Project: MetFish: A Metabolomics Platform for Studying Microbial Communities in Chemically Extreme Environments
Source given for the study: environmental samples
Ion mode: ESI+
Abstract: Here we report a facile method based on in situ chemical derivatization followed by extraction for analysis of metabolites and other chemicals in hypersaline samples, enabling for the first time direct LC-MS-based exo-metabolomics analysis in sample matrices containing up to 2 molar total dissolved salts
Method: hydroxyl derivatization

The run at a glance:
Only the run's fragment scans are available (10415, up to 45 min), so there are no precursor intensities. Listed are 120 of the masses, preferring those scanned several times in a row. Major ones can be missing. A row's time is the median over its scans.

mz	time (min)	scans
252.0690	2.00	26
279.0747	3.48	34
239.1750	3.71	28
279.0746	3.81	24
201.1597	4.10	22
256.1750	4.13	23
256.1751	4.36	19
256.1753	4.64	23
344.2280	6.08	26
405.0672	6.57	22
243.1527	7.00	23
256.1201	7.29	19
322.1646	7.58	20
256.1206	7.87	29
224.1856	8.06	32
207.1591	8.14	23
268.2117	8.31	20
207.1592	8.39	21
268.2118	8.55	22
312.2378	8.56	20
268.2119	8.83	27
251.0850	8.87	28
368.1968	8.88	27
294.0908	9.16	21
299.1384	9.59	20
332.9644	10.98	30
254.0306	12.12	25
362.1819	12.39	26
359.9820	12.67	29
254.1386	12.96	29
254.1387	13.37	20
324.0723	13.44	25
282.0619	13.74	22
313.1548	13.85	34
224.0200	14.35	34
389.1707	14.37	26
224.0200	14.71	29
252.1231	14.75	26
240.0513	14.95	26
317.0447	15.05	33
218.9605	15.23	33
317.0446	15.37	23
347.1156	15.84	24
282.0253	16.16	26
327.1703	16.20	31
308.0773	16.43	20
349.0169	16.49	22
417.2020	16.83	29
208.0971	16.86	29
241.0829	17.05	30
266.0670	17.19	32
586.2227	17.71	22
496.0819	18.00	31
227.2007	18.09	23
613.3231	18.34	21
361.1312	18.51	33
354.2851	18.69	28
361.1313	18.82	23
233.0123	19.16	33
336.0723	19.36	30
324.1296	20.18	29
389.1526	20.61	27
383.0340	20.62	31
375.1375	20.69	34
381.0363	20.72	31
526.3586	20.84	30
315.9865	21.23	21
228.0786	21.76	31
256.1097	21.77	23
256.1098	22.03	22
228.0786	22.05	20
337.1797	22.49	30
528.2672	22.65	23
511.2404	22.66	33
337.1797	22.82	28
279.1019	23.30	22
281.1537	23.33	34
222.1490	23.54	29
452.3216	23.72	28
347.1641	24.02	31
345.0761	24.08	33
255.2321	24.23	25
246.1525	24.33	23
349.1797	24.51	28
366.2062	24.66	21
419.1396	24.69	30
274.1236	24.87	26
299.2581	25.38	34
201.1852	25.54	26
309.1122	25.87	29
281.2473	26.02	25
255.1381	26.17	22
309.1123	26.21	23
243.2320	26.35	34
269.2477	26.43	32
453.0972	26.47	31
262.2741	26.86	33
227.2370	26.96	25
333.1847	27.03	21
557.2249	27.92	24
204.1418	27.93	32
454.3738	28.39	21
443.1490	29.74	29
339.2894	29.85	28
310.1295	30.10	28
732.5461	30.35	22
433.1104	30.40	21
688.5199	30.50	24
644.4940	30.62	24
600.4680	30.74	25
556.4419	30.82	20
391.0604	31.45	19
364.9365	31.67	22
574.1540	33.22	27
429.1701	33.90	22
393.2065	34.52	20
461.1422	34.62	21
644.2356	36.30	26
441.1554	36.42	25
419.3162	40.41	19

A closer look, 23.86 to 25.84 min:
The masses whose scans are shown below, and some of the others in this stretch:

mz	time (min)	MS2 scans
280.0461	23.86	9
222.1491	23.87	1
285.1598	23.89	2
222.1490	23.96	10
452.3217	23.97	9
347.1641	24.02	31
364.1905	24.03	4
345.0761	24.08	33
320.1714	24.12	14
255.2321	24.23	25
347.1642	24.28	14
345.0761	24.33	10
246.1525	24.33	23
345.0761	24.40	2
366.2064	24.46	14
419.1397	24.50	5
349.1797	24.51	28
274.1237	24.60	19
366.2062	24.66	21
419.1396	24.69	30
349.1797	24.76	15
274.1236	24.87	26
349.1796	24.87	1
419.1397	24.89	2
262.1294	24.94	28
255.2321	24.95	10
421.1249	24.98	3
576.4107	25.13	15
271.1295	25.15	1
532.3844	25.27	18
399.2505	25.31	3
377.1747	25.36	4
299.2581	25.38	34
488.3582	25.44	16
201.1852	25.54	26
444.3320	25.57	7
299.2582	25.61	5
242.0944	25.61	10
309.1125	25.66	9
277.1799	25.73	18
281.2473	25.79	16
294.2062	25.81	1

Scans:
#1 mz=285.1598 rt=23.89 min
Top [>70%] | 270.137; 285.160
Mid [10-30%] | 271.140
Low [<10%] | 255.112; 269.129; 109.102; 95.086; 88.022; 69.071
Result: Ion C17H21N2O2+, likely [M+H]+ of C17H20N2O2; structure open.

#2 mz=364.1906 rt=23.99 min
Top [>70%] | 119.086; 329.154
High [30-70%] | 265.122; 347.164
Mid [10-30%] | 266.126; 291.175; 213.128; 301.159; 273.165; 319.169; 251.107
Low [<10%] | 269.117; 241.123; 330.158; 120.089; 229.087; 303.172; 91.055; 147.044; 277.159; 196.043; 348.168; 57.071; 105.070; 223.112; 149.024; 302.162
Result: Ion C23H26NO3+, likely [M+NH4]+ of C23H22O3; structure open.

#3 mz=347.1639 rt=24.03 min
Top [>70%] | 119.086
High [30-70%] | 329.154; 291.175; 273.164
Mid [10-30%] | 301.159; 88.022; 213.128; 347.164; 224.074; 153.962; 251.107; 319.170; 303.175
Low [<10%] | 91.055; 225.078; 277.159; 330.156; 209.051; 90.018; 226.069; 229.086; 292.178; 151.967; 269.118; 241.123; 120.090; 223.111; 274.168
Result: Comes out with scan 2, and the two masses fit one molecule, C23H22O3, as [M+NH4]+ there and [M+H]+ here. So this ion is probably C23H23O3+.

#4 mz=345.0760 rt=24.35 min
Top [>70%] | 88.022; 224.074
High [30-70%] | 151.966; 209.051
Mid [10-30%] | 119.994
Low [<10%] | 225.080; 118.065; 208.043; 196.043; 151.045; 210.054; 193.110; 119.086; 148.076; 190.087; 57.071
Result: Tentative composition C14H21N2O2S3+.
Assigned peaks:
88.022 C3H6NS+
118.065 C8H8N+
119.994 C3H6NS2+
196.043 C9H10NO2S+ (C5H11NS2 lost)
208.043 C10H10NO2S+ (C4H11NS2 lost)
209.051 C10H11NO2S+•
224.074 C11H14NO2S+ (C3H7NS2 lost)

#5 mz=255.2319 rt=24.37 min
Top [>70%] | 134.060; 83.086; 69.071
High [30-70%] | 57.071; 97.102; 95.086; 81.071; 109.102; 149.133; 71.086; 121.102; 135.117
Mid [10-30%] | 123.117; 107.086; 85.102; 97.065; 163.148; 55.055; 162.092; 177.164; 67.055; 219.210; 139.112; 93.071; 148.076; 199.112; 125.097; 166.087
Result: Composition C16H31O2+; not identified further. Likely class: Fatty Acyls.
Assigned peaks:
55.055 C4H7+
57.071 C4H9+ (C12H22O2 lost)
67.055 C5H7+ (C11H24O2 lost)
69.071 C5H9+ (C11H22O2 lost)
71.086 C5H11+ (C11H20O2 lost)
81.071 C6H9+ (C10H22O2 lost)
83.086 C6H11+ (C10H20O2 lost)
85.102 C6H13+ (C10H18O2 lost)
93.071 C7H9+
95.086 C7H11+ (C9H20O2 lost)
97.065 C6H9O+ (C10H22O lost)
97.102 C7H13+ (C9H18O2 lost)
107.086 C8H11+
109.102 C8H13+ (C8H18O2 lost)
121.102 C9H13+
123.117 C9H15+ (C7H16O2 lost)
125.097 C8H13O+ (C8H18O lost)
135.117 C10H15+
139.112 C9H15O+ (C7H16O lost)
177.164 C13H21+

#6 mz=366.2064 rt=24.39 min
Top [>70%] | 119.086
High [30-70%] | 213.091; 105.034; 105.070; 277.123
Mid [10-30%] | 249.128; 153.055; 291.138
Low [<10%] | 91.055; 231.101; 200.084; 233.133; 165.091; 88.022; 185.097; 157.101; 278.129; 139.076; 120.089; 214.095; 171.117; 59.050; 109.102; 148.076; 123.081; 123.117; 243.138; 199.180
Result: Tentative composition C23H28NO3+.
Assigned peaks:
91.055 C7H7+
105.034 C7H5O+
105.070 C8H9+
119.086 C9H11+
139.076 C8H11O2+
153.055 C8H9O3+
157.101 C12H13+
165.091 C10H13O2+
185.097 C13H13O+ (C10H15NO2 lost)
213.091 C14H13O2+ (C9H15NO lost)
233.133 C18H17+ (C5H11NO3 lost)
249.128 C18H17O+ (C5H11NO2 lost)

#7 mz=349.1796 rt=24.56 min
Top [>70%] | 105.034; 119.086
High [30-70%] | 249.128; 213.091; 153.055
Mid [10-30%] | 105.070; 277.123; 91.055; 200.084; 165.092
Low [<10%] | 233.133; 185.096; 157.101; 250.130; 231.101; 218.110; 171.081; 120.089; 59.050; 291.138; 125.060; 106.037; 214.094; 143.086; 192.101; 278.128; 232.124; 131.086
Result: Low-mass fragments fit 157.101 C12H13+, 119.086 C9H11+, 105.070 C8H9+, 91.055 C7H7+. Often a marker: 91.055 (benzyl or tropylium); isomers are possible. Ranked ion formulas (unconfirmed): C15H29N2O5S+, score 0.12.

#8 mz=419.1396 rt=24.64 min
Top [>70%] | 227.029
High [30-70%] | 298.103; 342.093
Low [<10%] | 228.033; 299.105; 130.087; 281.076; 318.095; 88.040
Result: Ion C16H21F6N2O4+, likely [M+NH4]+ of C16H17F6NO4; structure open.

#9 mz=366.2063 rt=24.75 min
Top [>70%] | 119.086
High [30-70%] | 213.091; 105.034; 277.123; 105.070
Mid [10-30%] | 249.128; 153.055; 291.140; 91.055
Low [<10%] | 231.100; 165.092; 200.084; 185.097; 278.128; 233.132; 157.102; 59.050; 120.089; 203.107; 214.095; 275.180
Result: Tentative composition C23H28NO3+.
Assigned peaks:
59.050 C3H7O+
91.055 C7H7+
105.034 C7H5O+
105.070 C8H9+
119.086 C9H11+
153.055 C8H9O3+
157.102 C12H13+
165.092 C10H13O2+
185.097 C13H13O+ (C10H15NO2 lost)
213.091 C14H13O2+ (C9H15NO lost)
249.128 C18H17O+ (C5H11NO2 lost)
291.140 C20H19O2+ (C3H9NO lost)

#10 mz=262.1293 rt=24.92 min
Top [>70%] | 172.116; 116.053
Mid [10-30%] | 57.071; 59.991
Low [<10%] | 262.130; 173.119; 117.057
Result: Ion C12H24NOS2+, likely [M+H]+ of C12H23NOS2; structure open.
Assigned peaks:
57.071 C4H9+
59.991 CH2NS+
116.053 C5H10NS+ (C7H14OS lost)
172.116 C9H18NS+ (C3H6OS lost)
262.130 precursor
Ranked candidates for C12H23NOS2 [M+H]+:
CCCCN(CCCC)C(=S)SCC(C)=O (in silico), p=0.15
CCCCN(CCCC)C(=S)SCC1CO1 (in silico), p=0.03
not listed, p=0.82

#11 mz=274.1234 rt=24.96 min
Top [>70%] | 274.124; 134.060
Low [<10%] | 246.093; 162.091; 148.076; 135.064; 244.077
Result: Mass differences fit C2H4 to 246.093. Ranked ion formulas (unconfirmed): C19H16NO+, score 0.21.

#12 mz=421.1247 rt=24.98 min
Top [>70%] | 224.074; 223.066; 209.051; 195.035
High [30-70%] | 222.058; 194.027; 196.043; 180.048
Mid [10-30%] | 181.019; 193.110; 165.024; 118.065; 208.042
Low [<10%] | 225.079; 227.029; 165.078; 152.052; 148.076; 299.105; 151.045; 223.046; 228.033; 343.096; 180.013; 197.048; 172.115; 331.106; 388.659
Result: Tentative composition C20H25N2O4S2+.
Assigned peaks:
118.065 C8H8N+
148.076 C9H10NO+
165.024 C8H7NOS+•
165.078 C7H17S2+
180.048 C9H10NOS+
181.019 C8H7NO2S+•
193.110 C11H15NO2+•
194.027 C9H8NO2S+
195.035 C9H9NO2S+•
196.043 C9H10NO2S+
209.051 C10H11NO2S+•
223.066 C11H13NO2S+•
224.074 C11H14NO2S+ (C9H11NO2S lost)
227.029 C12H7N2OS+ (C8H18O3S lost)

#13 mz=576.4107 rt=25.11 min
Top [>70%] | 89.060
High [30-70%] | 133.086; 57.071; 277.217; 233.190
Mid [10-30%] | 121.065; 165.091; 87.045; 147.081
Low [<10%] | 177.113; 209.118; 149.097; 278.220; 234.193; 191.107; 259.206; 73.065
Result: [M+NH4]+ of C30H54O9; a weak lead is Anapoe-X-114, CC(C)(C)CC(C)(C)c1ccc(OCCOCCOCCOCCOCCOCCOCCOCCO)cc1 or something close to it.
Assigned peaks:
57.071 C4H9+
87.045 C4H7O2+
89.060 C4H9O2+
121.065 C8H9O+
133.086 C6H13O3+
147.081 C10H11O+
149.097 C10H13O+
165.091 C10H13O2+
177.113 C8H17O4+
209.118 C12H17O3+
233.190 C16H25O+
Ranked candidates for C30H54O9 [M+NH4]+:
Anapoe-X-114, CC(C)(C)CC(C)(C)c1ccc(OCCOCCOCCOCCOCCOCCOCCOCCO)cc1, p=0.33
CCCCCCCCc1ccc(OCCOCCOCCOCCOCCOCCOCCOCCO)cc1, p=0.11
not listed, p=0.56

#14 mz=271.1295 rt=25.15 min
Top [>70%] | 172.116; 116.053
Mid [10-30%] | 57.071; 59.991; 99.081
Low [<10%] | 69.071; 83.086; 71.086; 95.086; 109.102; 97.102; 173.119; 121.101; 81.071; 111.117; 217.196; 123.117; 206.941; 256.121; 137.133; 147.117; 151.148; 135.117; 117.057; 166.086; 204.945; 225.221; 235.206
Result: Low-mass fragments fit 121.101 C9H13+, 111.117 C8H15+, 109.102 C8H13+, 99.081 C6H11O+, 97.102 C7H13+, 95.086 C7H11+, 83.086 C6H11+, 81.071 C6H9+, 71.086 C5H11+, 69.071 C5H9+, 57.071 C4H9+.

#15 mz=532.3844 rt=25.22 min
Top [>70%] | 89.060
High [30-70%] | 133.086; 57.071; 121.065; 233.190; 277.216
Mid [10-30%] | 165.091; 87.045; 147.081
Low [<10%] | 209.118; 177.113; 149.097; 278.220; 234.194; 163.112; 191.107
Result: [M+NH4]+ of C28H50O8; a weak lead is CC(C)(C)CC(C)(C)c1ccc(OCCOCCOCCOCCOCCOCCOCCO)cc1 or something close to it. Likely class: Benzene and substituted derivatives.
Assigned peaks:
57.071 C4H9+
87.045 C4H7O2+
121.065 C8H9O+
147.081 C10H11O+
165.091 C10H13O2+
209.118 C12H17O3+
233.190 C16H25O+
Ranked candidates for C28H50O8 [M+NH4]+:
CC(C)(C)CC(C)(C)c1ccc(OCCOCCOCCOCCOCCOCCOCCO)cc1, p=0.46
not listed, p=0.54

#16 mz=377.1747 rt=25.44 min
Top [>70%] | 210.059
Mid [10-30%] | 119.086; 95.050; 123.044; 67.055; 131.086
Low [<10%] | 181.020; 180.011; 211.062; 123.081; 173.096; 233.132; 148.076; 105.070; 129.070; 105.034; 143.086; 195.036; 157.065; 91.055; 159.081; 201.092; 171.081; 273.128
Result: Tentative composition C24H25O4+. This scan alone may not settle the call.

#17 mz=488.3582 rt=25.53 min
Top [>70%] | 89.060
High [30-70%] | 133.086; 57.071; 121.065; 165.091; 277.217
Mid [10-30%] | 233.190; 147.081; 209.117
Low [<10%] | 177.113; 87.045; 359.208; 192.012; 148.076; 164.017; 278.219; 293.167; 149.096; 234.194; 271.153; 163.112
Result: [M+NH4]+ of C26H46O7; a weak lead is CC(C)(C)CC(C)(C)c1ccc(OCCOCCOCCOCCOCCOCCO)cc1 or something close to it. Likely class: Benzene and substituted derivatives.
Assigned peaks:
57.071 C4H9+
87.045 C4H7O2+
121.065 C8H9O+
147.081 C10H11O+
165.091 C10H13O2+
209.117 C12H17O3+
233.190 C16H25O+
359.208 C18H31O7+ (C8H19N lost)
Ranked candidates for C26H46O7 [M+NH4]+:
CC(C)(C)CC(C)(C)c1ccc(OCCOCCOCCOCCOCCOCCO)cc1, p=0.45
not listed, p=0.55

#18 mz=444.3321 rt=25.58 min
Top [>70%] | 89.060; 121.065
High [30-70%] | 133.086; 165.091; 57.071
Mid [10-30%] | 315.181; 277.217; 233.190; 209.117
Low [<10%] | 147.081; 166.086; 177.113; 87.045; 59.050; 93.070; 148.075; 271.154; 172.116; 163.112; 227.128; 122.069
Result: [M+NH4]+ of C24H42O6; a weak lead is CC(C)(C)CC(C)(C)c1ccc(OCCOCCOCCOCCOCCO)cc1 or something close to it.
Assigned peaks:
57.071 C4H9+
59.050 C3H7O+
87.045 C4H7O2+
93.070 C7H9+
121.065 C8H9O+
147.081 C10H11O+
165.091 C10H13O2+
209.117 C12H17O3+
233.190 C16H25O+
Ranked candidates for C24H42O6 [M+NH4]+:
CC(C)(C)CC(C)(C)c1ccc(OCCOCCOCCOCCOCCO)cc1, p=0.44
not listed, p=0.56

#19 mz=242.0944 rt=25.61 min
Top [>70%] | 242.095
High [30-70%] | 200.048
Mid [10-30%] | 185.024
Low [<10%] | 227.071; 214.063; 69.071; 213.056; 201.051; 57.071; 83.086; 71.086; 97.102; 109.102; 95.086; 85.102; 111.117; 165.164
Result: Tentatively ethyl 4-[2-chloroethyl(methyl)amino]benzoate, CCOC(=O)c1ccc(N(C)CCCl)cc1 (C12H16ClNO2, [M+H]+). This scan alone may not settle the call.
Assigned peaks:
57.071 C4H9+ (C8H8ClNO2 lost)
69.071 C5H9+ (C7H8ClNO2 lost)
83.086 C6H11+ (C6H6ClNO2 lost)
185.024 C8H8ClNO2+•
200.048 C9H11ClNO2+ (C3H6 lost)
214.063 C10H13ClNO2+ (C2H4 lost)
227.071 C11H14ClNO2+•
242.095 precursor
Ranked candidates for C12H16ClNO2 [M+H]+:
ethyl 4-[2-chloroethyl(methyl)amino]benzoate, CCOC(=O)c1ccc(N(C)CCCl)cc1, p=0.55
not listed, p=0.45

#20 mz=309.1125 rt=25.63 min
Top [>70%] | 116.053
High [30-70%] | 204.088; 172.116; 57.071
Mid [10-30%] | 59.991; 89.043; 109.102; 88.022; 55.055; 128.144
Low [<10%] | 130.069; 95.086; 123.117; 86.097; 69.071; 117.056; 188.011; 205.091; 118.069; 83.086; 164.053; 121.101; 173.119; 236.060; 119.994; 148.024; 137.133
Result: Tentative composition C12H25N2OS3+.
Assigned peaks:
55.055 C4H7+
57.071 C4H9+
59.991 CH2NS+
69.071 C5H9+
86.097 C5H12N+
88.022 C3H6NS+
89.043 C4H9S+
95.086 C7H11+
109.102 C8H13+
116.053 C5H10NS+ (C7H15NOS2 lost)
123.117 C9H15+ (C3H10N2OS3 lost)
128.144 C8H18N+ (C4H7NOS3 lost)
130.069 C6H12NS+ (C6H13NOS2 lost)
172.116 C9H18NS+ (C3H7NOS2 lost)
204.088 C9H18NS2+ (C3H7NOS lost)

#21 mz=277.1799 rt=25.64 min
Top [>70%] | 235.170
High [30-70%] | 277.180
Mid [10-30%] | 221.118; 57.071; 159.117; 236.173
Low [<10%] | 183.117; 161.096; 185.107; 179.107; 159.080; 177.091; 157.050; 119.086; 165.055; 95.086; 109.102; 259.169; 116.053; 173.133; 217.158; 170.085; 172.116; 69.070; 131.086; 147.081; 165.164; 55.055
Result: Ion C17H25O3+, likely [M+H]+ of C17H24O3; structure open.
Assigned peaks:
57.071 C4H9+
119.086 C9H11+ (C8H14O3 lost)
159.080 C11H11O+ (C6H14O2 lost)
159.117 C12H15+ (C5H10O3 lost)
161.096 C11H13O+ (C6H12O2 lost)
177.091 C11H13O2+ (C6H12O lost)
179.107 C11H15O2+ (C6H10O lost)
183.117 C14H15+
221.118 C13H17O3+ (C4H8 lost)
235.170 C15H23O2+ (C2H2O lost)
277.180 precursor
Ranked candidates for C17H24O3 [M+H]+:
(2,6-ditert-butyl-4-formylphenyl) acetate, CC(=O)Oc1c(C(C)(C)C)cc(C=O)cc1C(C)(C)C, p=0.05
(3,6-ditert-butyl-2-formylphenyl) acetate, CC(=O)Oc1c(C(C)(C)C)ccc(C(C)(C)C)c1C=O, p=0.04
C=C1C(C2C(CCC(C)=O)C2(C)C)=CCC1OC(C)=O, p=0.04
not listed, p=0.87

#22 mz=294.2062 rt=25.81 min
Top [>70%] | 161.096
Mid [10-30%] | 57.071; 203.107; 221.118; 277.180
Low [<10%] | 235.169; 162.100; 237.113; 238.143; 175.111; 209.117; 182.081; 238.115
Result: Ion C17H28NO3+, likely [M+NH4]+ of C17H24O3; structure open.
Assigned peaks:
57.071 C4H9+
161.096 C11H13O+ (C6H15NO2 lost)
221.118 C13H17O3+ (C4H11N lost)
277.180 C17H25O3+ (NH3 lost)

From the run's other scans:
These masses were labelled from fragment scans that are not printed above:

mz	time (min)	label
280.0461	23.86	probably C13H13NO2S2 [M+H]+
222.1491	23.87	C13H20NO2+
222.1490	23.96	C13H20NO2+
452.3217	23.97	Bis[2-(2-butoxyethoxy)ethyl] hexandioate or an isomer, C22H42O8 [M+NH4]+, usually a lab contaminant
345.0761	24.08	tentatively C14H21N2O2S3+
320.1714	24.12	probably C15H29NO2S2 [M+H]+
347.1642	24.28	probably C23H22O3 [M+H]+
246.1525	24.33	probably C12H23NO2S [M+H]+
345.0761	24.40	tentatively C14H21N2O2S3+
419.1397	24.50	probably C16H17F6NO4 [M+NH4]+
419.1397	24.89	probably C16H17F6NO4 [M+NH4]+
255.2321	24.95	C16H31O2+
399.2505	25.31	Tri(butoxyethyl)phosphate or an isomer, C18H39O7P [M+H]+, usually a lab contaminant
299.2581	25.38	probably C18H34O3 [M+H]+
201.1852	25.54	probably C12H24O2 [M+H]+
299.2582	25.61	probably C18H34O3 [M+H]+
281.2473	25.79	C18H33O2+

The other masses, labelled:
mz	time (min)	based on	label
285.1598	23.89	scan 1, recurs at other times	probably C17H20N2O2 [M+H]+ (perhaps background, or a peak's tail)
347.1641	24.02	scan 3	probably C23H22O3 [M+H]+
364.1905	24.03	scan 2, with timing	probably [M+NH4]+ of the molecule that gives 347.1641 (C23H22O3)
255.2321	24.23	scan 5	C16H31O2+
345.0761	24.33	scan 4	tentatively C14H21N2O2S3+
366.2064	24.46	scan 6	tentatively C23H28NO3+
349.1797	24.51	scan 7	no label
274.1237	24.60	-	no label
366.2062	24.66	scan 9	tentatively C23H28NO3+
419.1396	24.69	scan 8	probably C16H17F6NO4 [M+NH4]+
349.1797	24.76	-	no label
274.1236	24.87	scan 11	no label
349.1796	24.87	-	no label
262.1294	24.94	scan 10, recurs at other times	probably C12H23NOS2 [M+H]+ (perhaps background, or a peak's tail)
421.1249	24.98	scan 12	tentatively C20H25N2O4S2+
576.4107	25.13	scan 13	tentatively Anapoe-X-114 or an isomer, C30H54O9 [M+NH4]+, usually a lab contaminant
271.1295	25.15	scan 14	no label
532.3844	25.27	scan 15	tentatively CC(C)(C)CC(C)(C)c1ccc(OCCOCCOCCOCCOCCOCCOCCO)cc1 or an isomer, C28H50O8 [M+NH4]+, usually a lab contaminant
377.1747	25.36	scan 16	tentatively C24H25O4+
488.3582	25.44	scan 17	tentatively CC(C)(C)CC(C)(C)c1ccc(OCCOCCOCCOCCOCCOCCO)cc1 or an isomer, C26H46O7 [M+NH4]+, usually a lab contaminant
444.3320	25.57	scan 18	tentatively CC(C)(C)CC(C)(C)c1ccc(OCCOCCOCCOCCOCCO)cc1 or an isomer, C24H42O6 [M+NH4]+, usually a lab contaminant
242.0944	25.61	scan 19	tentatively ethyl 4-[2-chloroethyl(methyl)amino]benzoate, C12H16ClNO2 [M+H]+
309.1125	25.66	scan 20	tentatively C12H25N2OS3+
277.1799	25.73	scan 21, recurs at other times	probably C17H24O3 [M+H]+ (perhaps background, or a peak's tail)
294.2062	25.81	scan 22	probably C17H24O3 [M+NH4]+

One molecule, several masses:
- At 24.02 min, 2 masses probably come from one molecule, C23H22O3: 347.1641 [M+H]+ and 364.1905 [M+NH4]+.